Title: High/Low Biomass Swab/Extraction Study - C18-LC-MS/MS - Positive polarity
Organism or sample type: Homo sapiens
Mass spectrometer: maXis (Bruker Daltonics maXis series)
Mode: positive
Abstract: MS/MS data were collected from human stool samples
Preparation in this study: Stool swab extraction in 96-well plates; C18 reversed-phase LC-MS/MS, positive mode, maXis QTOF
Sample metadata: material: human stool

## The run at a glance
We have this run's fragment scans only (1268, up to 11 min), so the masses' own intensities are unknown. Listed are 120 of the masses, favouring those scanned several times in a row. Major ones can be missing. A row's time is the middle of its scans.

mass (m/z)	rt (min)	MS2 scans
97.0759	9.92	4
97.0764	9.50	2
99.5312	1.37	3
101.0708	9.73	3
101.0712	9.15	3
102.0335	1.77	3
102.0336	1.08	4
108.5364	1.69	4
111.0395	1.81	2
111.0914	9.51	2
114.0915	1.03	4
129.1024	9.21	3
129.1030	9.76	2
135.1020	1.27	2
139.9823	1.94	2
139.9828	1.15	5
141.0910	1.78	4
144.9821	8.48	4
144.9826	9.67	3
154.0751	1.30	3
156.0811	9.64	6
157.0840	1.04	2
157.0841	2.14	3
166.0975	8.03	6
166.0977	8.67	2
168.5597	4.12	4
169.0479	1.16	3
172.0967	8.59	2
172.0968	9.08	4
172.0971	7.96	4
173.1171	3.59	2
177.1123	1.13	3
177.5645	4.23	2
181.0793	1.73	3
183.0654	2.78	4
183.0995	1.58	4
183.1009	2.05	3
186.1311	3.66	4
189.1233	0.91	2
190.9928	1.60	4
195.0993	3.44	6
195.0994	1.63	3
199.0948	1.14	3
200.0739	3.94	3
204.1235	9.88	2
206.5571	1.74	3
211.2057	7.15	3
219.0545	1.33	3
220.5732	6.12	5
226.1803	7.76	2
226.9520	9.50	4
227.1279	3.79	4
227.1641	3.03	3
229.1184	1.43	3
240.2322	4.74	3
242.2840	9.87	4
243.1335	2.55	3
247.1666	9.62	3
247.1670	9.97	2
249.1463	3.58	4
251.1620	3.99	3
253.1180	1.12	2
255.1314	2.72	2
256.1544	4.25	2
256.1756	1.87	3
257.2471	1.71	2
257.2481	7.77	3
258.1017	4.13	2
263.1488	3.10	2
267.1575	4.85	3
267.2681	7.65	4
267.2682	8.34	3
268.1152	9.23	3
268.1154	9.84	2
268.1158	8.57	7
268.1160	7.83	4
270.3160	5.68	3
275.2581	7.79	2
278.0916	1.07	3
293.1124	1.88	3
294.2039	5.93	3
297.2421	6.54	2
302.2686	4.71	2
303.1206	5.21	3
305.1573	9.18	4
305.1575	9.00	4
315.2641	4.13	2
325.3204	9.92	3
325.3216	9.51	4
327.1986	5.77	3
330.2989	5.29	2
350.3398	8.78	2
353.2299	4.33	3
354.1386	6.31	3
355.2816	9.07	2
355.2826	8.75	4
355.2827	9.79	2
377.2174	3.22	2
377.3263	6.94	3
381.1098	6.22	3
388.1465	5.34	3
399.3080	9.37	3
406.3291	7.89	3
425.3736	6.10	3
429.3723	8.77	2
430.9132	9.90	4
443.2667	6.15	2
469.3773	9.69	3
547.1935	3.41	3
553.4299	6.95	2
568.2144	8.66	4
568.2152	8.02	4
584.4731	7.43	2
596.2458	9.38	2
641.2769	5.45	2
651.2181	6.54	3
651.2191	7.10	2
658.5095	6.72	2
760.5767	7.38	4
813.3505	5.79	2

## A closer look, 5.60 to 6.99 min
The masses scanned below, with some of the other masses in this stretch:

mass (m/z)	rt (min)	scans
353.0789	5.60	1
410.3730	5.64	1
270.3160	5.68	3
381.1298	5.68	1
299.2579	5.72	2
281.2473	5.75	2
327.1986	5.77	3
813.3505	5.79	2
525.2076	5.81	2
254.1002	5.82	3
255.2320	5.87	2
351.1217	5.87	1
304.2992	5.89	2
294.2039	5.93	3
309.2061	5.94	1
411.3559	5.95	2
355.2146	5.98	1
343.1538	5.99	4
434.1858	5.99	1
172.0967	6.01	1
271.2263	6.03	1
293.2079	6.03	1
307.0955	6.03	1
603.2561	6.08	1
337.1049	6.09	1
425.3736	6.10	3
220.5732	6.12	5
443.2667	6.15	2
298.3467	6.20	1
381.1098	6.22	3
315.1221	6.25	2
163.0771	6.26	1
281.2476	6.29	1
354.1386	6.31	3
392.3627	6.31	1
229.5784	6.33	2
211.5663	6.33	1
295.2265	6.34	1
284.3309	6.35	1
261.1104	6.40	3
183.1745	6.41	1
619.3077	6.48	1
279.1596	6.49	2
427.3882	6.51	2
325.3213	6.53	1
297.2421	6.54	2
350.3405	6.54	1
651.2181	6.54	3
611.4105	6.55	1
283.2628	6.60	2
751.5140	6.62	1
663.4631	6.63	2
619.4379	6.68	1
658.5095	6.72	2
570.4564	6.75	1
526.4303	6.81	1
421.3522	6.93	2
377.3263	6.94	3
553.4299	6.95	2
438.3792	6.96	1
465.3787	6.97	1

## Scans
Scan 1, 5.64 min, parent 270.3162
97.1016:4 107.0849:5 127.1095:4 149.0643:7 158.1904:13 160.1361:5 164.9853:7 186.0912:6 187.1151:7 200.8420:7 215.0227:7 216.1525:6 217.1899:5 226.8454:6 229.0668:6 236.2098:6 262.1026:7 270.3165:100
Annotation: Ion formula probably C18H40N+.

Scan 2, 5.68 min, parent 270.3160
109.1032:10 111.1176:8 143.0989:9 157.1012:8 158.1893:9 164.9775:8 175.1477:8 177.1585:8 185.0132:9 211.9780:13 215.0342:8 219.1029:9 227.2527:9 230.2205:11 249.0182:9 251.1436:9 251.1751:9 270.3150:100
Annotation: Ion formula probably C18H40N+.

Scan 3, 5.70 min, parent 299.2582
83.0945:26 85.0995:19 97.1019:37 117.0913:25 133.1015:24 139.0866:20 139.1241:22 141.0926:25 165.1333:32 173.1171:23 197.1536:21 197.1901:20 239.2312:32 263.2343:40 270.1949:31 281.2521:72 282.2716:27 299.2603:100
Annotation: Ion formula probably C18H35O3+. Some main peaks are unassigned, so the spectrum may be mixed.

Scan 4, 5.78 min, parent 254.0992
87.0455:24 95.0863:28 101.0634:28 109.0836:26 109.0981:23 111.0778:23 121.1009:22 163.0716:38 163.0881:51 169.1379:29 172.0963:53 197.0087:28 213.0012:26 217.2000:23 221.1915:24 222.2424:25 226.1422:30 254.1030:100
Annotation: Low-mass fragments fit 95.0863 C7H11+, 87.0455 C4H7O2+.

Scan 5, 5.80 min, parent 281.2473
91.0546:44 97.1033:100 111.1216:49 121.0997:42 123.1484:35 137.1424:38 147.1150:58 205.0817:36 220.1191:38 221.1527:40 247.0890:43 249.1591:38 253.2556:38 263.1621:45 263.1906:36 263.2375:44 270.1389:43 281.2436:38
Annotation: Ion formula probably C18H33O2+. Some main peaks are unassigned, so the spectrum may be mixed.

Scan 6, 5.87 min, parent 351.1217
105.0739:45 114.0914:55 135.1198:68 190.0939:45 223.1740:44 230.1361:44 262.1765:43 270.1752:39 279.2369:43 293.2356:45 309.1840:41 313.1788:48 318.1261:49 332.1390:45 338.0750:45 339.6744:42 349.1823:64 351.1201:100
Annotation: Ion formula probably C19H20NaO5+. This ion alone may not settle the call. Some main peaks are unassigned, so the spectrum may be mixed.

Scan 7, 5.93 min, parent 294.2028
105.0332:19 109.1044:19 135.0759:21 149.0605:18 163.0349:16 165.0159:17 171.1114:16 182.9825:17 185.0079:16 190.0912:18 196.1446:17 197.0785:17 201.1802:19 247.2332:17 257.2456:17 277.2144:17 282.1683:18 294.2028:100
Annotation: Ion formula probably C15H29NNaO3+. This ion alone may not settle the call. Some main peaks are unassigned, so the spectrum may be mixed.

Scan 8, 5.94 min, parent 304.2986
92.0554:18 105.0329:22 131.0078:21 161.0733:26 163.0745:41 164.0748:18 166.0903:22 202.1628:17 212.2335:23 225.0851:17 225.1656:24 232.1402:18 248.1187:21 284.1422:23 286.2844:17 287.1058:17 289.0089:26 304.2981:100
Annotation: Ion formula probably C21H38N+. A better scan would help confirm this. Some main peaks are unassigned, so the spectrum may be mixed.

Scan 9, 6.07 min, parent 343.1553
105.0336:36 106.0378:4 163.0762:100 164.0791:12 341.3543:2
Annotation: [M+H]+ of C20H22O5; probably Di(propylene glycol) dibenzoate, CC(COCC(C)OC(=O)c1ccccc1)OC(=O)c1ccccc1 or a near isomer. Confidence 0.84. Likely class: Benzene and substituted derivatives.
Annotated peaks: 105.0336 C7H5O+; 163.0762 C10H11O2+
Candidates for C20H22O5 [M+H]+, with the chance of each: Di(propylene glycol) dibenzoate, CC(COCC(C)OC(=O)c1ccccc1)OC(=O)c1ccccc1 33%; 2-(2-benzoyloxypropoxy)propyl benzoate, CC(COC(=O)c1ccccc1)OCC(C)OC(=O)c1ccccc1 11%; 3-(3-benzoyloxypropoxy)propyl benzoate, O=C(OCCCOCCCOC(=O)c1ccccc1)c1ccccc1 10%; 2-(1-benzoyloxypropan-2-yloxy)propyl benzoate, CC(COC(=O)c1ccccc1)OC(C)COC(=O)c1ccccc1 9%; none of these 37%

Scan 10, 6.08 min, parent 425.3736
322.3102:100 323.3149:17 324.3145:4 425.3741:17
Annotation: [M+H]+ of C25H48N2O3; a weak lead is CCCCCCCCC=CCCCCCCCC(=O)NCCC[N+](C)(C)CC(=O)[O-] or something close to it. Confidence 0.69.
Annotated peaks: 322.3102 C21H40NO+; 425.3741 precursor

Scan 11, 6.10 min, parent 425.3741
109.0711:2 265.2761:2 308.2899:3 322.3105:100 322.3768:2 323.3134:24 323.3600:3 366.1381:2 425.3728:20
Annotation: [M+H]+ of C25H48N2O3; a weak lead is CCCCCCCCC=CCCCCCCCC(=O)NCCC[N+](C)(C)CC(=O)[O-] or something close to it. A better scan would help confirm this. Confidence 0.63.
Annotated peaks: 322.3105 C21H40NO+; 425.3728 precursor

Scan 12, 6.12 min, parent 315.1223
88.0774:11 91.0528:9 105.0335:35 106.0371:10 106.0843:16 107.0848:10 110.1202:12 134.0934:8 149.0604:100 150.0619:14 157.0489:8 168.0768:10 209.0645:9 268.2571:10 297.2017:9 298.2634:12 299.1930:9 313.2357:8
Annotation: C18H19O5+; most likely C18H18O5 as [M+H]+. No structure assigned. Confidence 0.81.
Annotated peaks: 91.0528 C7H7+; 105.0335 C7H5O+; 107.0848 C8H11+; 149.0604 C9H9O2+; 157.0489 C7H9O4+
Candidates for C18H18O5 [M+H]+, with the chance of each: Diethylene glycol dibenzoate, O=C(OCCOCCOC(=O)c1ccccc1)c1ccccc1 40%; none of these 60%

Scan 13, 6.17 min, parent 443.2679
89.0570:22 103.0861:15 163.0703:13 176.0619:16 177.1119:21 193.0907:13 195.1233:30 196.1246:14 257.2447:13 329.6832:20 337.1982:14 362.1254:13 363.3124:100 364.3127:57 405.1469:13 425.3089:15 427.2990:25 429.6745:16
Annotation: Composition C20H43O8S+; not identified further. A better scan would help confirm this. Some main peaks are unassigned, so the spectrum may be mixed.

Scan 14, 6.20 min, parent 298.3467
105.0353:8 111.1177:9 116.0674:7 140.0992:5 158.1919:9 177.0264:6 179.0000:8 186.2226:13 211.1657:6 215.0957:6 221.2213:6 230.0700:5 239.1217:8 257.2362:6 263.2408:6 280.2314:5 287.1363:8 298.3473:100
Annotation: Ion formula probably C20H44N+.

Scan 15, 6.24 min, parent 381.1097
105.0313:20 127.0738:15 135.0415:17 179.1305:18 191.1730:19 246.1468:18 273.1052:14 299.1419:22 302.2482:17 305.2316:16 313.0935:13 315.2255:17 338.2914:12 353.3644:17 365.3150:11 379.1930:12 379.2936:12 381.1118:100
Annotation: Ion formula probably C20H22KO5+. This ion alone may not settle the call.

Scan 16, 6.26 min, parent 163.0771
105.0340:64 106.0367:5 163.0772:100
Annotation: Composition C10H11O2+; not identified further. Confidence 1.00.
Annotated peaks: 105.0340 C7H5O+; 163.0772 precursor
Candidates, with the chance of each: Allyl benzoate, C=CCOC(=O)c1ccccc1 as [M+H]+ 30%; Benzoylacetone, CC(=O)CC(=O)c1ccccc1 as [M+H]+ 11%; 3-hydroxypropyl benzoate, O=C(OCCCO)c1ccccc1 as [M+H-H2O]+ 6%; none of these 53%

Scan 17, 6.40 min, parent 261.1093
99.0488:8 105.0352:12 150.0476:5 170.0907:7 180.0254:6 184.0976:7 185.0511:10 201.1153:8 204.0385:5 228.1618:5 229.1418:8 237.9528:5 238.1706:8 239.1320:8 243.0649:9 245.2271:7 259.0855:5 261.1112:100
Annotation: Composition C13H18NaO4+; not identified further. This ion alone may not settle the call.

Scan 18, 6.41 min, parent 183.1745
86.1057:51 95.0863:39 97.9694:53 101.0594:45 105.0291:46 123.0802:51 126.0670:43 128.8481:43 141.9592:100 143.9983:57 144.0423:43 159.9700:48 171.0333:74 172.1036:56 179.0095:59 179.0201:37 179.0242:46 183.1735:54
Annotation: Ion formula probably C12H23O+. A better scan would help confirm this. Some main peaks are unassigned, so the spectrum may be mixed.

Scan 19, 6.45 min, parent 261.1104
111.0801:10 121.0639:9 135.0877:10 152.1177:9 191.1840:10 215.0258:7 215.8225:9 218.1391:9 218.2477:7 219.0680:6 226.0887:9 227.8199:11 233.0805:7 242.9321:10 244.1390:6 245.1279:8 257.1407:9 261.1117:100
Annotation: Ion formula probably C13H18NaO4+. This ion alone may not settle the call.

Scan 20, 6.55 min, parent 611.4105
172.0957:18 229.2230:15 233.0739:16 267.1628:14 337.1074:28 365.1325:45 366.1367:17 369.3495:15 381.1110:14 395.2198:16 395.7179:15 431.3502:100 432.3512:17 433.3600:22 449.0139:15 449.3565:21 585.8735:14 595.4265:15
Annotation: Precursor loses C6H10O5 to 449.3565, C6H12O6 to 431.3502.

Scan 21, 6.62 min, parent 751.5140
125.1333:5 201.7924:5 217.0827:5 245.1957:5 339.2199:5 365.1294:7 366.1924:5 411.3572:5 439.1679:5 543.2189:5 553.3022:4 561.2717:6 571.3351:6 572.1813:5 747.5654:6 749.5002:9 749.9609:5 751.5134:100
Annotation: Ion formula probably C37H76NaO13+. This ion alone may not settle the call.

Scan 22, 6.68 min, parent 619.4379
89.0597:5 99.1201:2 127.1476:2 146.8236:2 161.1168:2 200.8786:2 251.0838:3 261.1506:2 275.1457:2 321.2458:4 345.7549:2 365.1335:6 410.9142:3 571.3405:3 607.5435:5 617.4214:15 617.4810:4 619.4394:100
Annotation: Low-mass fragments fit 127.1476 C9H19+, 89.0597 C4H9O2+. Often a marker: 89.0597 (polyethylene glycol unit); isomers are possible.

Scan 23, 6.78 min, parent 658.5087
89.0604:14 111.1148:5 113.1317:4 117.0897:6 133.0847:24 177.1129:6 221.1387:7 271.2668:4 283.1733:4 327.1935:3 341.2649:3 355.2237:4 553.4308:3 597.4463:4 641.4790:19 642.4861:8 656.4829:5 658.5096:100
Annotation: Ion formula probably C33H72NO11+. Confidence 0.64.
Annotated peaks: 89.0604 C4H9O2+; 113.1317 C8H17+; 117.0897 C6H13O2+; 133.0847 C6H13O3+; 177.1129 C8H17O4+; 221.1387 C10H21O5+; 283.1733 C12H27O7+; 327.1935 C21H27O3+; 553.4308 C29H61O9+; 641.4790 C33H69O11+; 658.5096 precursor
Candidates for C33H68O11 [M+NH4]+, with the chance of each: C13-Alcohol-10-ethoxylate, CCCCCCCCCCCCCOCCOCCOCCOCCOCCOCCOCCOCCOCCOCCO 20%; none of these 80%

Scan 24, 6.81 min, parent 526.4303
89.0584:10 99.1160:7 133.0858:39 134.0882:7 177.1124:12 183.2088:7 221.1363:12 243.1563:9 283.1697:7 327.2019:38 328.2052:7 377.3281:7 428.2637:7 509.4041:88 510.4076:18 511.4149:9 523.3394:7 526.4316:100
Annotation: C27H60NO8+; most likely C27H56O8 as [M+NH4]+. No structure assigned. Confidence 0.93. Likely class: Organooxygen compounds.
Annotated peaks: 99.1160 C7H15+; 327.2019 C14H31O8+; 377.3281 C21H45O5+; 509.4041 C27H57O8+; 526.4316 precursor
Candidates for C27H56O8 [M+NH4]+, with the chance of each: CC(C)CCCCCCCCCCOCCOCCOCCOCCOCCOCCOCCO 16%; CCCCCCCCCCCCCOCCOCCOCCOCCOCCOCCOCCO 13%; none of these 71%

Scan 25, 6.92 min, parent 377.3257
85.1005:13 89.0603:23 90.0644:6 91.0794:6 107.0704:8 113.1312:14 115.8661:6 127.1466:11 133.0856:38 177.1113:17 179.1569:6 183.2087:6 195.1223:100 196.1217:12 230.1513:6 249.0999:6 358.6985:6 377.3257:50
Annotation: C21H45O5+; most likely C21H44O5 as [M+H]+. No structure assigned. Confidence 0.91. Likely class: Organooxygen compounds.
Annotated peaks: 85.1005 C6H13+; 107.0704 C4H11O3+; 113.1312 C8H17+; 195.1223 C8H19O5+; 377.3257 precursor
Candidates for C21H44O5 [M+H]+, with the chance of each: 2-[2-[2-(2-tridecoxyethoxy)ethoxy]ethoxy]ethanol, CCCCCCCCCCCCCOCCOCCOCCOCCO 43%; 2-[2-[2-[2-(11-methyldodecoxy)ethoxy]ethoxy]ethoxy]ethanol, CC(C)CCCCCCCCCCOCCOCCOCCOCCO 5%; none of these 52%

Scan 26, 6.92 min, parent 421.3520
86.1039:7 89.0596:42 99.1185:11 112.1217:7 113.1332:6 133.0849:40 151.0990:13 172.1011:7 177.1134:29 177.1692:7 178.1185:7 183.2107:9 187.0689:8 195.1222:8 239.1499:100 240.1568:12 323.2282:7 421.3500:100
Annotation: C23H49O6+; most likely C23H48O6 as [M+H]+. No structure assigned. Confidence 0.91. Likely class: Organooxygen compounds.
Annotated peaks: 113.1332 C8H17+; 183.2107 C13H27+; 195.1222 C8H19O5+; 239.1499 C10H23O6+; 421.3500 precursor
Candidates for C23H48O6 [M+H]+, with the chance of each: 2-[2-[2-[2-(2-tridecoxyethoxy)ethoxy]ethoxy]ethoxy]ethanol, CCCCCCCCCCCCCOCCOCCOCCOCCOCCO 46%; CC(C)CC(C)CC(C)CC(C)COCCOCCOCCOCCOCCO 4%; CC(C)CC(C)CCCC(C)CCOCCOCCOCCOCCOCCO 3%; none of these 47%

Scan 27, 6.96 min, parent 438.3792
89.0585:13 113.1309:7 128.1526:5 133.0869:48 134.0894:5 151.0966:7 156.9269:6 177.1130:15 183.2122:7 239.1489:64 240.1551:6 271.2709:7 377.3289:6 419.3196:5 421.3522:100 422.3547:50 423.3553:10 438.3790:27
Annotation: Elutes with scan 26, and the two masses fit one molecule, C23H48O6, as [M+H]+ there and [M+NH4]+ here. That would make the ion C23H52NO6+.
Annotated peaks: 151.0966 C6H15O4+; 183.2122 C13H27+; 239.1489 C10H23O6+; 377.3289 C21H45O5+; 421.3522 C23H49O6+; 438.3790 precursor
Candidates for C23H48O6 [M+NH4]+, with the chance of each: 2-[2-[2-[2-(2-tridecoxyethoxy)ethoxy]ethoxy]ethoxy]ethanol, CCCCCCCCCCCCCOCCOCCOCCOCCOCCO 37%; CCCCCCCCCCC(C)COCCOCCOCCOCCOCCO (in silico) 3%; none of these 60%

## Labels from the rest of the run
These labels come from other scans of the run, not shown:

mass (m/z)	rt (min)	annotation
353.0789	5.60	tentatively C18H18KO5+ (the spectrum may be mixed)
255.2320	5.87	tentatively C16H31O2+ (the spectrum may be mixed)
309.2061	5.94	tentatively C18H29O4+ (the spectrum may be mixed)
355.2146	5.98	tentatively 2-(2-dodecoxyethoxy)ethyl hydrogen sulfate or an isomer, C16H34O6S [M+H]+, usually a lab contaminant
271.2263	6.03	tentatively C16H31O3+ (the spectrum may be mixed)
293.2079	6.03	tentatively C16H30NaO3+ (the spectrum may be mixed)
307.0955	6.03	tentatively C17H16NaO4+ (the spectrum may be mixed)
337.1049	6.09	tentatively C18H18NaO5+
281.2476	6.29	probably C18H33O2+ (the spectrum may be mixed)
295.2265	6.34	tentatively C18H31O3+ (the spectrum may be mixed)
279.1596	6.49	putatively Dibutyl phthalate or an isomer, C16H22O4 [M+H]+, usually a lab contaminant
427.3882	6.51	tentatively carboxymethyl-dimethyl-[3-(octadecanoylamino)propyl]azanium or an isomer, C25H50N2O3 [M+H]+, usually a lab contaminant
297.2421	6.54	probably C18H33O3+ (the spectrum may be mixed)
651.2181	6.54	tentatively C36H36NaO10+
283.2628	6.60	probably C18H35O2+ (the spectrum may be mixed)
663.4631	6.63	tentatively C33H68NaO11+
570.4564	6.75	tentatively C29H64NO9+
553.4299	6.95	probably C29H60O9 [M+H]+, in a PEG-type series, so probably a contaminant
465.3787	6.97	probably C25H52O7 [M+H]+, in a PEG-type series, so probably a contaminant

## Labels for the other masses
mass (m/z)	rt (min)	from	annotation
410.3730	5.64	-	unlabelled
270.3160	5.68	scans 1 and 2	tentatively C18H40N+
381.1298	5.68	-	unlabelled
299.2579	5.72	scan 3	tentatively C18H35O3+ (the spectrum may be mixed)
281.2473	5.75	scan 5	tentatively C18H33O2+ (the spectrum may be mixed)
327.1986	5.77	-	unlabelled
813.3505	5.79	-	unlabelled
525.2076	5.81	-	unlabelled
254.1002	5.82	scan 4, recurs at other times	unlabelled (perhaps background, or a peak's tail)
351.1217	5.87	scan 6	tentatively C19H20NaO5+ (the spectrum may be mixed)
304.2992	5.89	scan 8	tentatively C21H38N+ (the spectrum may be mixed)
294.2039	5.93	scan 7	tentatively C15H29NNaO3+ (the spectrum may be mixed)
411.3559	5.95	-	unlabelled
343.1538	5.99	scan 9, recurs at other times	likely Di(propylene glycol) dibenzoate or an isomer, C20H22O5 [M+H]+, usually a lab contaminant (perhaps background, or a peak's tail)
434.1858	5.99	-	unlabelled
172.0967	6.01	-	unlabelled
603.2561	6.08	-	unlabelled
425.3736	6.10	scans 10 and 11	tentatively CCCCCCCCC=CCCCCCCCC(=O)NCCC[N+](C)(C)CC(=O)[O-] or an isomer, C25H48N2O3 [M+H]+, usually a lab contaminant
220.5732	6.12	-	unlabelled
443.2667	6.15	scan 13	probably C20H43O8S+ (the spectrum may be mixed)
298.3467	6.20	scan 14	tentatively C20H44N+
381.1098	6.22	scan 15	tentatively C20H22KO5+
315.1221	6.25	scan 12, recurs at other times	probably C18H18O5 [M+H]+ (perhaps background, or a peak's tail)
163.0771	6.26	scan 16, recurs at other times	C10H11O2+ (perhaps background, or a peak's tail)
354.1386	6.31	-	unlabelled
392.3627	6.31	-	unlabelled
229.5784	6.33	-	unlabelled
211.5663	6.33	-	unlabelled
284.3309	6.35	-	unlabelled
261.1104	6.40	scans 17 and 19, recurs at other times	probably C13H18NaO4+ (perhaps background, or a peak's tail)
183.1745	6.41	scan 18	tentatively C12H23O+ (the spectrum may be mixed)
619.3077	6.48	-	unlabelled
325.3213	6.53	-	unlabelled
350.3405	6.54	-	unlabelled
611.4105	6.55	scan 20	unlabelled
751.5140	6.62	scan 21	tentatively C37H76NaO13+
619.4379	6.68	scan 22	unlabelled
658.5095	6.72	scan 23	tentatively C33H72NO11+
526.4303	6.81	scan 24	probably C27H56O8 [M+NH4]+
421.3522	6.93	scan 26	probably C23H48O6 [M+H]+, in a PEG-type series, so probably a contaminant
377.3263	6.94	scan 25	probably C21H44O5 [M+H]+, in a PEG-type series, so probably a contaminant
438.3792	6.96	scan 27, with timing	probably [M+NH4]+ of the molecule that gives 421.3522 (C23H48O6), in a PEG-type series, so probably a contaminant

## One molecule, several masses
- At 6.93 min, 2 masses probably come from one molecule, C23H48O6, in a PEG-type series, so probably a contaminant: 421.3522 [M+H]+ and 438.3792 [M+NH4]+.